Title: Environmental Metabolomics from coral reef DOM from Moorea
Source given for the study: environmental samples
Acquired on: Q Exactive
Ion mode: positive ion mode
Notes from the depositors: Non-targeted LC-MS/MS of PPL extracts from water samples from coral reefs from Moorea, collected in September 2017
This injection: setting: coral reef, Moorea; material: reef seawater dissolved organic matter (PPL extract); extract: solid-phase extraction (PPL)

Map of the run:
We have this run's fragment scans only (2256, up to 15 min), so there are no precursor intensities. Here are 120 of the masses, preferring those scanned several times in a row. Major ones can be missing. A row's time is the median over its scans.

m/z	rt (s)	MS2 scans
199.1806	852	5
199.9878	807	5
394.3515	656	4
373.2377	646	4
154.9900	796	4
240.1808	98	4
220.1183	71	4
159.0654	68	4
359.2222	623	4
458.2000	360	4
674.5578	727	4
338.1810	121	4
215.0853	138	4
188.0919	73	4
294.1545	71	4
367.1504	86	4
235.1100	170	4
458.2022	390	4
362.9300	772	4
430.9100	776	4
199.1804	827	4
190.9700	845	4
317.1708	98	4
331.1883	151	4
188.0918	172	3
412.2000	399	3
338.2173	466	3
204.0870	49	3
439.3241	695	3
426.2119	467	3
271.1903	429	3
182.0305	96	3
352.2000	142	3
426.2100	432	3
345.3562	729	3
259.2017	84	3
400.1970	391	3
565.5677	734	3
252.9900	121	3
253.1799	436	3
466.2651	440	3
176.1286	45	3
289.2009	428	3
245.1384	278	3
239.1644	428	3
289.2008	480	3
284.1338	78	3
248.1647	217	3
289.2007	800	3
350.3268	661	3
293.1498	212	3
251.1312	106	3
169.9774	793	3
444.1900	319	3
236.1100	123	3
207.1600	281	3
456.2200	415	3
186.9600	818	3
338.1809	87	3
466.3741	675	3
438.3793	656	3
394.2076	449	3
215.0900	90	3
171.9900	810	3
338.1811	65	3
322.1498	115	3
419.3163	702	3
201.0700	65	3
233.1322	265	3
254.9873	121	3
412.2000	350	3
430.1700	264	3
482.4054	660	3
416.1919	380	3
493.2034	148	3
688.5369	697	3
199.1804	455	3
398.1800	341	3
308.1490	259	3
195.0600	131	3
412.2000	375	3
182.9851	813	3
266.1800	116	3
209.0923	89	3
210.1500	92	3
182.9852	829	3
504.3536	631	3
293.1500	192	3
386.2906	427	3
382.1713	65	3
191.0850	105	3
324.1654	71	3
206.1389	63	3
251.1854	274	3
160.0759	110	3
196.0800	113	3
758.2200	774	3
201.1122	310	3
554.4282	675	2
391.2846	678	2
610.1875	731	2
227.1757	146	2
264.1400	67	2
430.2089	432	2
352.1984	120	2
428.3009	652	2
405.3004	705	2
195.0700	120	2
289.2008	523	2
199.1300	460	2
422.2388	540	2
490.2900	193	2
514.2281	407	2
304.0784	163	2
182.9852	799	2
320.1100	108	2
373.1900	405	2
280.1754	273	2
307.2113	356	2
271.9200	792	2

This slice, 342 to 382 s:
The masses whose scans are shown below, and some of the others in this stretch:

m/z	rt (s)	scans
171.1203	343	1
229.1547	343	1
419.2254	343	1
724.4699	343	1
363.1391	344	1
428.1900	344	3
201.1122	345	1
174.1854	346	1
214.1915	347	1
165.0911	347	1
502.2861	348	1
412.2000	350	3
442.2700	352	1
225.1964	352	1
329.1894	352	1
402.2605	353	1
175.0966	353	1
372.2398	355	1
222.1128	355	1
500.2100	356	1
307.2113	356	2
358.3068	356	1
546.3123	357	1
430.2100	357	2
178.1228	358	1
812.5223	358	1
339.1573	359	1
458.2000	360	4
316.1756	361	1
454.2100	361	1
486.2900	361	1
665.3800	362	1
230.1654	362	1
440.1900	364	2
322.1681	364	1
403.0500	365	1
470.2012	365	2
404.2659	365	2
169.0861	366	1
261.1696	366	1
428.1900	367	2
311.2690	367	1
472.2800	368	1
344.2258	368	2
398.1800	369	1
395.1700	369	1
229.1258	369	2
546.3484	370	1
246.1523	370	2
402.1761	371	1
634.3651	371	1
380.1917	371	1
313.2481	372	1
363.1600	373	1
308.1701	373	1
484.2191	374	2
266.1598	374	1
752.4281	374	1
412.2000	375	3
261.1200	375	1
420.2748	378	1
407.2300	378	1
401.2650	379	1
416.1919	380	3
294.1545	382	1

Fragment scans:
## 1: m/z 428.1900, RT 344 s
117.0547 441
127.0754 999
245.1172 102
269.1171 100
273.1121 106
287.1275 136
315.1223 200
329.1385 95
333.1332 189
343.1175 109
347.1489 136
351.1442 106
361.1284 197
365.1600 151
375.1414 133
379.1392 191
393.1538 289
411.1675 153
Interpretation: Likely formula C20H26O9 ([M+NH4]+, ion C20H30NO9+). A better scan would help confirm this.
Peak assignments: m/z 393.1538 C20H25O8+ (H2O + NH3 lost); m/z 379.1392 C19H23O8+; m/z 365.1600 C19H25O7+ (CH5NO2 lost); m/z 361.1284 C19H21O7+; m/z 351.1442 C18H23O7+ (C2H7NO2 lost); m/z 347.1489 C19H23O6+; m/z 343.1175 C19H19O6+; m/z 333.1332 C18H21O6+; m/z 329.1385 C19H21O5+; m/z 315.1223 C18H19O5+; m/z 287.1275 C17H19O4+; m/z 269.1171 C17H17O3+; m/z 245.1172 C15H17O3+; m/z 127.0754 C7H11O2+; m/z 117.0547 C5H9O3+

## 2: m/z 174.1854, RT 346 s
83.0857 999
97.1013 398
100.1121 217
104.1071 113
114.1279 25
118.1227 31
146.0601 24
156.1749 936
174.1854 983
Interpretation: Likely formula C10H23NO ([M+H]+, ion C10H24NO+).
Peak assignments: m/z 174.1854 C10H24NO+ precursor; m/z 156.1749 C10H22N+ (H2O lost); m/z 104.1071 C5H14NO+ (C5H10 lost); m/z 100.1121 C6H14N+ (C4H10O lost); m/z 97.1013 C7H13+; m/z 83.0857 C6H11+

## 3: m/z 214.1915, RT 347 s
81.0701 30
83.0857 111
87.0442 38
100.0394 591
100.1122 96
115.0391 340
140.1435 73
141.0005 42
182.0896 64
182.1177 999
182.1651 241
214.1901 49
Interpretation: Ion formula C11H24N3O+; adduct and structure open. A better scan would help confirm this. Some main peaks are unassigned, so the spectrum may be mixed.

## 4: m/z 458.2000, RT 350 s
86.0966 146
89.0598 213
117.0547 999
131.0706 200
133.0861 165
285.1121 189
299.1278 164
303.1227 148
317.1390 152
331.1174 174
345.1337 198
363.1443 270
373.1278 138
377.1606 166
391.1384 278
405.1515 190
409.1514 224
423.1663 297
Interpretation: Likely formula C21H28O10 ([M+NH4]+, ion C21H32NO10+).
Peak assignments: m/z 423.1663 C21H27O9+ (H2O + NH3 lost); m/z 409.1514 C20H25O9+; m/z 391.1384 C20H23O8+; m/z 377.1606 C20H25O7+; m/z 373.1278 C20H21O7+; m/z 363.1443 C19H23O7+; m/z 345.1337 C19H21O6+; m/z 331.1174 C18H19O6+; m/z 317.1390 C18H21O5+; m/z 299.1278 C18H19O4+; m/z 133.0861 C6H13O3+; m/z 131.0706 C6H11O3+; m/z 117.0547 C5H9O3+; m/z 89.0598 C4H9O2+

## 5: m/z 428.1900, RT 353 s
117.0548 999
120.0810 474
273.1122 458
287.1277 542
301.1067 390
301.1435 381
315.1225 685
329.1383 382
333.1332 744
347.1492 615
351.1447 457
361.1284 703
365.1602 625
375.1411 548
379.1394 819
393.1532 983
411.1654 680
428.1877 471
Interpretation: Ion formula C20H30NO9+; adduct and structure open.
Peak assignments: m/z 428.1877 C20H30NO9+ precursor; m/z 411.1654 C20H27O9+ (NH3 lost); m/z 393.1532 C20H25O8+ (H2O + NH3 lost); m/z 379.1394 C19H23O8+; m/z 365.1602 C19H25O7+ (CH5NO2 lost); m/z 361.1284 C19H21O7+; m/z 351.1447 C18H23O7+ (C2H7NO2 lost); m/z 347.1492 C19H23O6+; m/z 333.1332 C18H21O6+; m/z 329.1383 C19H21O5+; m/z 315.1225 C18H19O5+; m/z 301.1435 C18H21O4+; m/z 301.1067 C17H17O5+; m/z 287.1277 C17H19O4+; m/z 117.0548 C5H9O3+

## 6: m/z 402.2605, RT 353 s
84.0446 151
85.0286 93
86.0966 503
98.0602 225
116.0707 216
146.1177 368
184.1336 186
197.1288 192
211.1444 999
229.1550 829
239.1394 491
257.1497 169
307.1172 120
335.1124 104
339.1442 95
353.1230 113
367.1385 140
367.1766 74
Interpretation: Likely formula C19H35N3O6 ([M+H]+, ion C19H36N3O6+). Likely class: Polypeptides.
Peak assignments: m/z 257.1497 C12H21N2O4+; m/z 239.1394 C12H19N2O3+; m/z 229.1550 C11H21N2O3+; m/z 211.1444 C11H19N2O2+; m/z 197.1288 C10H17N2O2+; m/z 184.1336 C10H18NO2+; m/z 146.1177 C7H16NO2+; m/z 116.0707 C5H10NO2+; m/z 98.0602 C5H8NO+; m/z 86.0966 C5H12N+; m/z 85.0286 C4H5O2+; m/z 84.0446 C4H6NO+

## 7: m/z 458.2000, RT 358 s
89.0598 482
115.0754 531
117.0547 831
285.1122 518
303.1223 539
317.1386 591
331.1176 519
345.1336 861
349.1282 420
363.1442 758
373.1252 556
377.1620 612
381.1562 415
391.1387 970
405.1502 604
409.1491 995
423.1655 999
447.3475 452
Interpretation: Ion formula C21H32NO10+; adduct and structure open.
Peak assignments: m/z 423.1655 C21H27O9+ (H2O + NH3 lost); m/z 409.1491 C20H25O9+; m/z 391.1387 C20H23O8+; m/z 381.1562 C19H25O8+ (C2H7NO2 lost); m/z 363.1442 C19H23O7+; m/z 349.1282 C18H21O7+; m/z 345.1336 C19H21O6+; m/z 331.1176 C18H19O6+; m/z 317.1386 C18H21O5+; m/z 117.0547 C5H9O3+; m/z 115.0754 C6H11O2+; m/z 89.0598 C4H9O2+

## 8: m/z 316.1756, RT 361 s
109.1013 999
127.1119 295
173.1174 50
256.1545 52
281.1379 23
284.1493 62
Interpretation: Ion formula C15H26NO6+; adduct and structure open.
Peak assignments: m/z 284.1493 C14H22NO5+ (CH4O lost); m/z 256.1545 C13H22NO4+ (C2H4O2 lost); m/z 173.1174 C9H17O3+; m/z 127.1119 C8H15O+; m/z 109.1013 C8H13+

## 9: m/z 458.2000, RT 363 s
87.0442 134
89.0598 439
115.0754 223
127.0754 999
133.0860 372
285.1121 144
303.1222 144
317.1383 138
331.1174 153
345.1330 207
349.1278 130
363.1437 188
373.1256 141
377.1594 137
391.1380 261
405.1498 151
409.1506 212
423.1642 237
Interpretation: Likely formula C21H28O10 ([M+NH4]+, ion C21H32NO10+).
Peak assignments: m/z 423.1642 C21H27O9+ (H2O + NH3 lost); m/z 409.1506 C20H25O9+; m/z 391.1380 C20H23O8+; m/z 377.1594 C20H25O7+; m/z 363.1437 C19H23O7+; m/z 349.1278 C18H21O7+; m/z 345.1330 C19H21O6+; m/z 331.1174 C18H19O6+; m/z 317.1383 C18H21O5+; m/z 133.0860 C6H13O3+; m/z 127.0754 C7H11O2+; m/z 115.0754 C6H11O2+; m/z 89.0598 C4H9O2+; m/z 87.0442 C4H7O2+

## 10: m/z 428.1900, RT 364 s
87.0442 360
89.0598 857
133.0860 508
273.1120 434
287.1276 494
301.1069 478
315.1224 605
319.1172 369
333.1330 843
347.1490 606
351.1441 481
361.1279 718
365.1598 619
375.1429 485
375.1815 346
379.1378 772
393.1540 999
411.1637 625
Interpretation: Likely formula C20H26O9 ([M+NH4]+, ion C20H30NO9+).
Peak assignments: m/z 411.1637 C20H27O9+ (NH3 lost); m/z 393.1540 C20H25O8+ (H2O + NH3 lost); m/z 379.1378 C19H23O8+; m/z 375.1429 C20H23O7+ (2 H2O + NH3 lost); m/z 365.1598 C19H25O7+ (CH5NO2 lost); m/z 361.1279 C19H21O7+; m/z 351.1441 C18H23O7+ (C2H7NO2 lost); m/z 347.1490 C19H23O6+; m/z 333.1330 C18H21O6+; m/z 319.1172 C17H19O6+; m/z 315.1224 C18H19O5+; m/z 301.1069 C17H17O5+; m/z 287.1276 C17H19O4+; m/z 133.0860 C6H13O3+; m/z 89.0598 C4H9O2+; m/z 87.0442 C4H7O2+

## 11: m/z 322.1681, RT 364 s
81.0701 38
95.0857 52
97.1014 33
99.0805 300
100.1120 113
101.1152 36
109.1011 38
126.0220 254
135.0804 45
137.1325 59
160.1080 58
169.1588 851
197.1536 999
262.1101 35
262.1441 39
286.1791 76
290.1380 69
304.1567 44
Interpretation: Likely formula C14H27NO5S ([M+H]+, ion C14H28NO5S+). Likely class: Fatty Acyls.
Candidates for C14H27NO5S [M+H]+, with the chance of each: CCCCCC(=O)CCCCCC(=O)NCCS(=O)(=O)O (in silico), p=0.06; CCCCCCCC(=O)CCCC(=O)NCCS(=O)(=O)O (in silico), p=0.06; CCCCCCCCC(=O)CCC(=O)NCCS(=O)(=O)O (in silico), p=0.04; something else, p=0.84
Peak assignments: m/z 304.1567 C14H26NO4S+ (H2O lost); m/z 197.1536 C12H21O2+; m/z 169.1588 C11H21O+; m/z 137.1325 C10H17+; m/z 135.0804 C9H11O+; m/z 126.0220 C2H8NO3S+; m/z 100.1120 C6H14N+; m/z 99.0805 C6H11O+; m/z 95.0857 C7H11+

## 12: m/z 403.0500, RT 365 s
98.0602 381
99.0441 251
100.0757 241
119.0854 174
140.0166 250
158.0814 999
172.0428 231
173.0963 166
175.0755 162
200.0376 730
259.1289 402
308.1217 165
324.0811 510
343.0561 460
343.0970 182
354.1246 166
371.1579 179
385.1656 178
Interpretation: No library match. No confident formula. Low-mass fragments fit 158.0814 C7H12NO3+, 119.0854 C9H11+, 100.0757 C5H10NO+, 99.0441 C5H7O2+, 98.0602 C5H8NO+.

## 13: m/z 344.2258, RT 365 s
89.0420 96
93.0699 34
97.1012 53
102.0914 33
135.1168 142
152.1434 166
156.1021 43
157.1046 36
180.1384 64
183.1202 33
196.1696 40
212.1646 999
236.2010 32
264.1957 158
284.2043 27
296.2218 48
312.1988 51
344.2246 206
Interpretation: Best formula C18H33NO3S as [M+H]+; not identified further.
Peak assignments: m/z 344.2246 C18H34NO3S+ precursor; m/z 312.1988 C17H30NO2S+ (CH4O lost); m/z 296.2218 C17H30NO3+ (CH4S lost); m/z 264.1957 C16H26NO2+; m/z 212.1646 C12H22NO2+; m/z 196.1696 C12H22NO+; m/z 180.1384 C11H18NO+; m/z 156.1021 C8H14NO2+; m/z 152.1434 C10H18N+; m/z 135.1168 C10H15+; m/z 97.1012 C7H13+; m/z 89.0420 C4H9S+

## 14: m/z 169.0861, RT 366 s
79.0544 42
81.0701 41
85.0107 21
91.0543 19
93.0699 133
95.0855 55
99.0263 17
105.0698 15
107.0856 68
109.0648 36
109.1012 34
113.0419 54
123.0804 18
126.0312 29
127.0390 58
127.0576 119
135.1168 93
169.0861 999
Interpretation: Ion formula C9H13O3+; adduct and structure open. Possibly formed in the source.
Peak assignments: m/z 169.0861 C9H13O3+ precursor; m/z 127.0390 C6H7O3+ (C3H6 lost); m/z 126.0312 C6H6O3+•; m/z 123.0804 C8H11O+ (CH2O2 lost); m/z 109.0648 C7H9O+ (C2H4O2 lost); m/z 107.0856 C8H11+ (CH2O3 lost); m/z 105.0698 C8H9+ (CH2O2 + H2O lost); m/z 95.0855 C7H11+ (C2H2O3 lost); m/z 93.0699 C7H9+ (C2H4O3 lost); m/z 91.0543 C7H7+ (C2H6O3 lost); m/z 81.0701 C6H9+ (C3H4O3 lost); m/z 79.0544 C6H7+ (C3H6O3 lost)

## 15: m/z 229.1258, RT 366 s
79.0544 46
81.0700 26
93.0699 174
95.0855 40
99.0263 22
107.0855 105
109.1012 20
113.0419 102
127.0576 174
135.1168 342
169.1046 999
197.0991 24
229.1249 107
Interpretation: Ion formula C12H21O2S+; adduct and structure open.
Peak assignments: m/z 229.1249 C12H21O2S+ precursor; m/z 169.1046 C10H17S+ (C2H4O2 lost); m/z 135.1168 C10H15+ (C2H6O2S lost); m/z 127.0576 C7H11S+; m/z 113.0419 C6H9S+; m/z 107.0855 C8H11+; m/z 95.0855 C7H11+; m/z 93.0699 C7H9+; m/z 79.0544 C6H7+

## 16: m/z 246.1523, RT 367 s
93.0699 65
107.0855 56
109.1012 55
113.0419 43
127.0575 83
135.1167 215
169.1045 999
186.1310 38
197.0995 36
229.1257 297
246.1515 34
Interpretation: Ion formula C12H24NO2S+; adduct and structure open.
Peak assignments: m/z 246.1515 C12H24NO2S+ precursor; m/z 229.1257 C12H21O2S+ (NH3 lost); m/z 169.1045 C10H17S+ (C2H7NO2 lost); m/z 135.1167 C10H15+; m/z 127.0575 C7H11S+; m/z 113.0419 C6H9S+; m/z 109.1012 C8H13+; m/z 107.0855 C8H11+; m/z 93.0699 C7H9+

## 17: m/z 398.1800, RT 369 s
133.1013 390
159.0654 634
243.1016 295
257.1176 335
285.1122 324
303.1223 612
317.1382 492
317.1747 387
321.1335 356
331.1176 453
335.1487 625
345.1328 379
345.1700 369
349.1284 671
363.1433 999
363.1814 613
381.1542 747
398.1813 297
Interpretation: Ion formula C19H28NO8+; adduct and structure open.
Peak assignments: m/z 398.1813 C19H28NO8+ precursor; m/z 381.1542 C19H25O8+ (NH3 lost); m/z 363.1433 C19H23O7+ (H2O + NH3 lost); m/z 349.1284 C18H21O7+; m/z 345.1328 C19H21O6+ (2 H2O + NH3 lost); m/z 335.1487 C18H23O6+ (CH5NO2 lost); m/z 331.1176 C18H19O6+; m/z 321.1335 C17H21O6+ (C2H7NO2 lost); m/z 317.1382 C18H21O5+; m/z 303.1223 C17H19O5+; m/z 285.1122 C17H17O4+; m/z 257.1176 C16H17O3+; m/z 159.0654 C7H11O4+; m/z 133.1013 C10H13+

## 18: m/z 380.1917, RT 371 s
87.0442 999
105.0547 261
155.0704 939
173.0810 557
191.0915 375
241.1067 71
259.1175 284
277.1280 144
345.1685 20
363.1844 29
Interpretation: [M+NH4]+ of C16H26O9, probably CC(O)CC(=O)OC(C)CC(=O)OC(C)CC(=O)OC(C)CC(=O)O. Likely class: Carboxylic acids and derivatives.
Candidates for C16H26O9 [M+NH4]+, with the chance of each: CC(O)CC(=O)OC(C)CC(=O)OC(C)CC(=O)OC(C)CC(=O)O, p=0.71; something else, p=0.29
Peak assignments: m/z 277.1280 C12H21O7+; m/z 259.1175 C12H19O6+; m/z 191.0915 C8H15O5+; m/z 173.0810 C8H13O4+; m/z 155.0704 C8H11O3+; m/z 105.0547 C4H9O3+; m/z 87.0442 C4H7O2+

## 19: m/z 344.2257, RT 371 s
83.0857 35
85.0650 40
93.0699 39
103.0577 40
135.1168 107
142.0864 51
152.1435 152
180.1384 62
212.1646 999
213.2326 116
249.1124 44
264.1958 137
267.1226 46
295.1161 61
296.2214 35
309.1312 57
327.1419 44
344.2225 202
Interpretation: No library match. Candidate ion formulas, none certain: C18H34NO3S+, score 0.50. Top candidate: [M+H]+ of C18H33NO3S. Assuming C18H34NO3S+: assigned ions: 264.1958 C16H26NO2+, 212.1646 C12H22NO2+, 180.1384 C11H18NO+, 152.1435 C10H18N+, 142.0864 C7H12NO2+, 135.1168 C10H15+, 103.0577 C5H11S+, 85.0650 C5H9O+.

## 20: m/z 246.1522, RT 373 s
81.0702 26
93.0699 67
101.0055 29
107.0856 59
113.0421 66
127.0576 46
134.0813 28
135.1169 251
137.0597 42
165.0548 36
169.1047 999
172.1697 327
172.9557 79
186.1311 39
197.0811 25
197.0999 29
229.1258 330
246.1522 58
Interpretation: Ion formula C12H24NO2S+; adduct and structure open.
Peak assignments: m/z 246.1522 C12H24NO2S+ precursor; m/z 229.1258 C12H21O2S+ (NH3 lost); m/z 172.1697 C10H22NO+ (C2H2OS lost); m/z 169.1047 C10H17S+ (C2H7NO2 lost); m/z 135.1169 C10H15+; m/z 127.0576 C7H11S+; m/z 113.0421 C6H9S+; m/z 107.0856 C8H11+; m/z 93.0699 C7H9+

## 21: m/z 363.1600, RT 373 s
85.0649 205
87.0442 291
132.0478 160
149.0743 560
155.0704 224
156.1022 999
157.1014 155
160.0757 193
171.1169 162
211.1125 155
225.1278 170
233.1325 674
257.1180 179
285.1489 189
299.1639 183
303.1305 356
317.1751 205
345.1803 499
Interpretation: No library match. No confident formula. Low-mass fragments fit 171.1169 C13H15+, 157.1014 C12H13+, 156.1022 C8H14NO2+, 155.0704 C8H11O3+, 87.0442 C4H7O2+, 85.0649 C5H9O+.

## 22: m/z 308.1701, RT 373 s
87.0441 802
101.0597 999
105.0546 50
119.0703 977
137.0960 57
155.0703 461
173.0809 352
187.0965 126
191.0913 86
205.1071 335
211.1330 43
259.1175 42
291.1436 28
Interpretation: [M+NH4]+ of C13H22O7; best candidate, uncertain: COC(=O)CC(C)OC(=O)CC(C)OC(=O)CC(C)O. Likely class: Carboxylic acids and derivatives.
Candidates for C13H22O7 [M+NH4]+, with the chance of each: COC(=O)CC(C)OC(=O)CC(C)OC(=O)CC(C)O, p=0.51; something else, p=0.49
Peak assignments: m/z 259.1175 C12H19O6+; m/z 211.1330 C12H19O3+; m/z 205.1071 C9H17O5+; m/z 191.0913 C8H15O5+; m/z 187.0965 C9H15O4+; m/z 173.0809 C8H13O4+; m/z 155.0703 C8H11O3+; m/z 137.0960 C9H13O+; m/z 119.0703 C5H11O3+; m/z 105.0546 C4H9O3+; m/z 101.0597 C5H9O2+; m/z 87.0441 C4H7O2+

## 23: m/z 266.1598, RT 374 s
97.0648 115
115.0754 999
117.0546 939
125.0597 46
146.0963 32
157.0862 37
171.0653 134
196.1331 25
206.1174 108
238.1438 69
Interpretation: Likely formula C11H20O6 ([M+NH4]+, ion C11H24NO6+). A better scan would help confirm this.
Peak assignments: m/z 171.0653 C8H11O4+; m/z 125.0597 C7H9O2+; m/z 117.0546 C5H9O3+; m/z 115.0754 C6H11O2+; m/z 97.0648 C6H9O+

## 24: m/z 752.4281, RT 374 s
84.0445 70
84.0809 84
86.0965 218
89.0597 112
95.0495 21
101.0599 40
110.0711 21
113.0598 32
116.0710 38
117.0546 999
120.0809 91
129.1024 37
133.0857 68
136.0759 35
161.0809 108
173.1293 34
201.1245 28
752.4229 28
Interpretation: Ion formula C32H66NO18+; adduct and structure open. Likely class: Carboxylic acids and derivatives.
Peak assignments: m/z 752.4229 C32H66NO18+ precursor; m/z 161.0809 C7H13O4+; m/z 133.0857 C6H13O3+; m/z 117.0546 C5H9O3+; m/z 89.0597 C4H9O2+

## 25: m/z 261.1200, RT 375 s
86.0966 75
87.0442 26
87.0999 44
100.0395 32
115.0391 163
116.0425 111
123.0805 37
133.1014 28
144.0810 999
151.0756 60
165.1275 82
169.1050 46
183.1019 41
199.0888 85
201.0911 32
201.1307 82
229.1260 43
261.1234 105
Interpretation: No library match. No confident formula. Low-mass fragments fit 165.1275 C11H17O+, 115.0391 C5H7O3+, 86.0966 C5H12N+.

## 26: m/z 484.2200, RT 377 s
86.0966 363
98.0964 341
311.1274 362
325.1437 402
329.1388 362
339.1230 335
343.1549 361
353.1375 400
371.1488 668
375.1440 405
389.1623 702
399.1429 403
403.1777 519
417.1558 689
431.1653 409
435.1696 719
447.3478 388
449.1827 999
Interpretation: Ion formula C23H34NO10+; adduct and structure open.
Peak assignments: m/z 449.1827 C23H29O9+ (H2O + NH3 lost); m/z 417.1558 C22H25O8+; m/z 399.1429 C22H23O7+; m/z 375.1440 C20H23O7+; m/z 371.1488 C21H23O6+; m/z 353.1375 C21H21O5+; m/z 343.1549 C20H23O5+; m/z 339.1230 C20H19O5+; m/z 325.1437 C20H21O4+

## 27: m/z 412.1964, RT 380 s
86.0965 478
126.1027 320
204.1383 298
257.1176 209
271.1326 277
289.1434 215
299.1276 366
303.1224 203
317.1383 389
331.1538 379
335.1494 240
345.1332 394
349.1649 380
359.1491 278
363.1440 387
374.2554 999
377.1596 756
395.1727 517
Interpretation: Ion formula probably C20H30NO8+.
Peak assignments: m/z 377.1596 C20H25O7+ (H2O + NH3 lost); m/z 363.1440 C19H23O7+; m/z 359.1491 C20H23O6+ (2 H2O + NH3 lost); m/z 349.1649 C19H25O6+ (CH5NO2 lost); m/z 345.1332 C19H21O6+; m/z 335.1494 C18H23O6+ (C2H7NO2 lost); m/z 331.1538 C19H23O5+; m/z 317.1383 C18H21O5+; m/z 303.1224 C17H19O5+; m/z 299.1276 C18H19O4+; m/z 289.1434 C17H21O4+; m/z 271.1326 C17H19O3+; m/z 204.1383 C13H18NO+

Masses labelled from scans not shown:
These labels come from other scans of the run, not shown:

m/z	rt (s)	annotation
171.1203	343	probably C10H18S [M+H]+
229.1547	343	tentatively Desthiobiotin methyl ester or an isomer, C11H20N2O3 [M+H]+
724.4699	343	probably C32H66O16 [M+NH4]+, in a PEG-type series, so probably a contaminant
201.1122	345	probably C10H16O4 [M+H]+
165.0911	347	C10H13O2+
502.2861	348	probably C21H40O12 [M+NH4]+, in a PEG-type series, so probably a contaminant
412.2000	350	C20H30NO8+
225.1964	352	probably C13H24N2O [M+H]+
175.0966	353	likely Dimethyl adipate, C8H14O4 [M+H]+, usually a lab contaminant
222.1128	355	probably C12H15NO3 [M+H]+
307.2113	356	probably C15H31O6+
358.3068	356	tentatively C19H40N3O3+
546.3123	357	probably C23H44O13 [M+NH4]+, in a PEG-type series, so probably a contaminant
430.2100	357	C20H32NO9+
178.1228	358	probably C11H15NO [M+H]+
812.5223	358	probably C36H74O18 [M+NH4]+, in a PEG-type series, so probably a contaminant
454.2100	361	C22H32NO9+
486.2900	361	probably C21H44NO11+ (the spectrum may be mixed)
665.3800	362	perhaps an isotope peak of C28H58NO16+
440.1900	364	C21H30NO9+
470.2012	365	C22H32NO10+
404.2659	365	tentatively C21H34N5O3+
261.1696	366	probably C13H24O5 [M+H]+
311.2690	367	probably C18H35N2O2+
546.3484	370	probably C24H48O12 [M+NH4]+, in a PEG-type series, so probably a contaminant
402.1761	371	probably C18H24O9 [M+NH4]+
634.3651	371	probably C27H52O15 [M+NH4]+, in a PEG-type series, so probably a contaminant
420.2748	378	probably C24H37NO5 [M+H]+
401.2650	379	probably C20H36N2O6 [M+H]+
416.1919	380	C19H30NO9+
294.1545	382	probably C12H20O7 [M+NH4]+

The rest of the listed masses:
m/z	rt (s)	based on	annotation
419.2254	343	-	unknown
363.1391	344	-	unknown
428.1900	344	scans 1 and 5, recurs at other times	probably C20H26O9 [M+NH4]+ (perhaps background, or a peak's tail)
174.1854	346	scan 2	probably C10H23NO [M+H]+
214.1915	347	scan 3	probably C11H24N3O+ (the spectrum may be mixed)
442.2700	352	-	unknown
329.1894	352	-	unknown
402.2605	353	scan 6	probably C19H35N3O6 [M+H]+
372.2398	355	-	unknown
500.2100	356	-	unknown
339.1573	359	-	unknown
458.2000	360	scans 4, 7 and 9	probably C21H28O10 [M+NH4]+
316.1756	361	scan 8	C15H26NO6+
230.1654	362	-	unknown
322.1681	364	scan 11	probably C14H27NO5S [M+H]+
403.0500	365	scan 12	unknown
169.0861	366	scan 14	C9H13O3+
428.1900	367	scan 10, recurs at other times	probably C20H26O9 [M+NH4]+ (perhaps background, or a peak's tail)
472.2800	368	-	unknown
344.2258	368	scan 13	probably C18H33NO3S [M+H]+
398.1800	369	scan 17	C19H28NO8+
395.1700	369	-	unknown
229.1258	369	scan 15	C12H21O2S+
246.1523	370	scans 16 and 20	C12H24NO2S+
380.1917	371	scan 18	likely CC(O)CC(=O)OC(C)CC(=O)OC(C)CC(=O)OC(C)CC(=O)O, C16H26O9 [M+NH4]+
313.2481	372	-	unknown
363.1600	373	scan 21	unknown
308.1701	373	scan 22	tentatively COC(=O)CC(C)OC(=O)CC(C)OC(=O)CC(C)O, C13H22O7 [M+NH4]+
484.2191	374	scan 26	C23H34NO10+
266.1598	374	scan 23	probably C11H20O6 [M+NH4]+, in a PEG-type series, so probably a contaminant
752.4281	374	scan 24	C32H66NO18+
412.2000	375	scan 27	tentatively C20H30NO8+
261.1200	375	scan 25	unknown
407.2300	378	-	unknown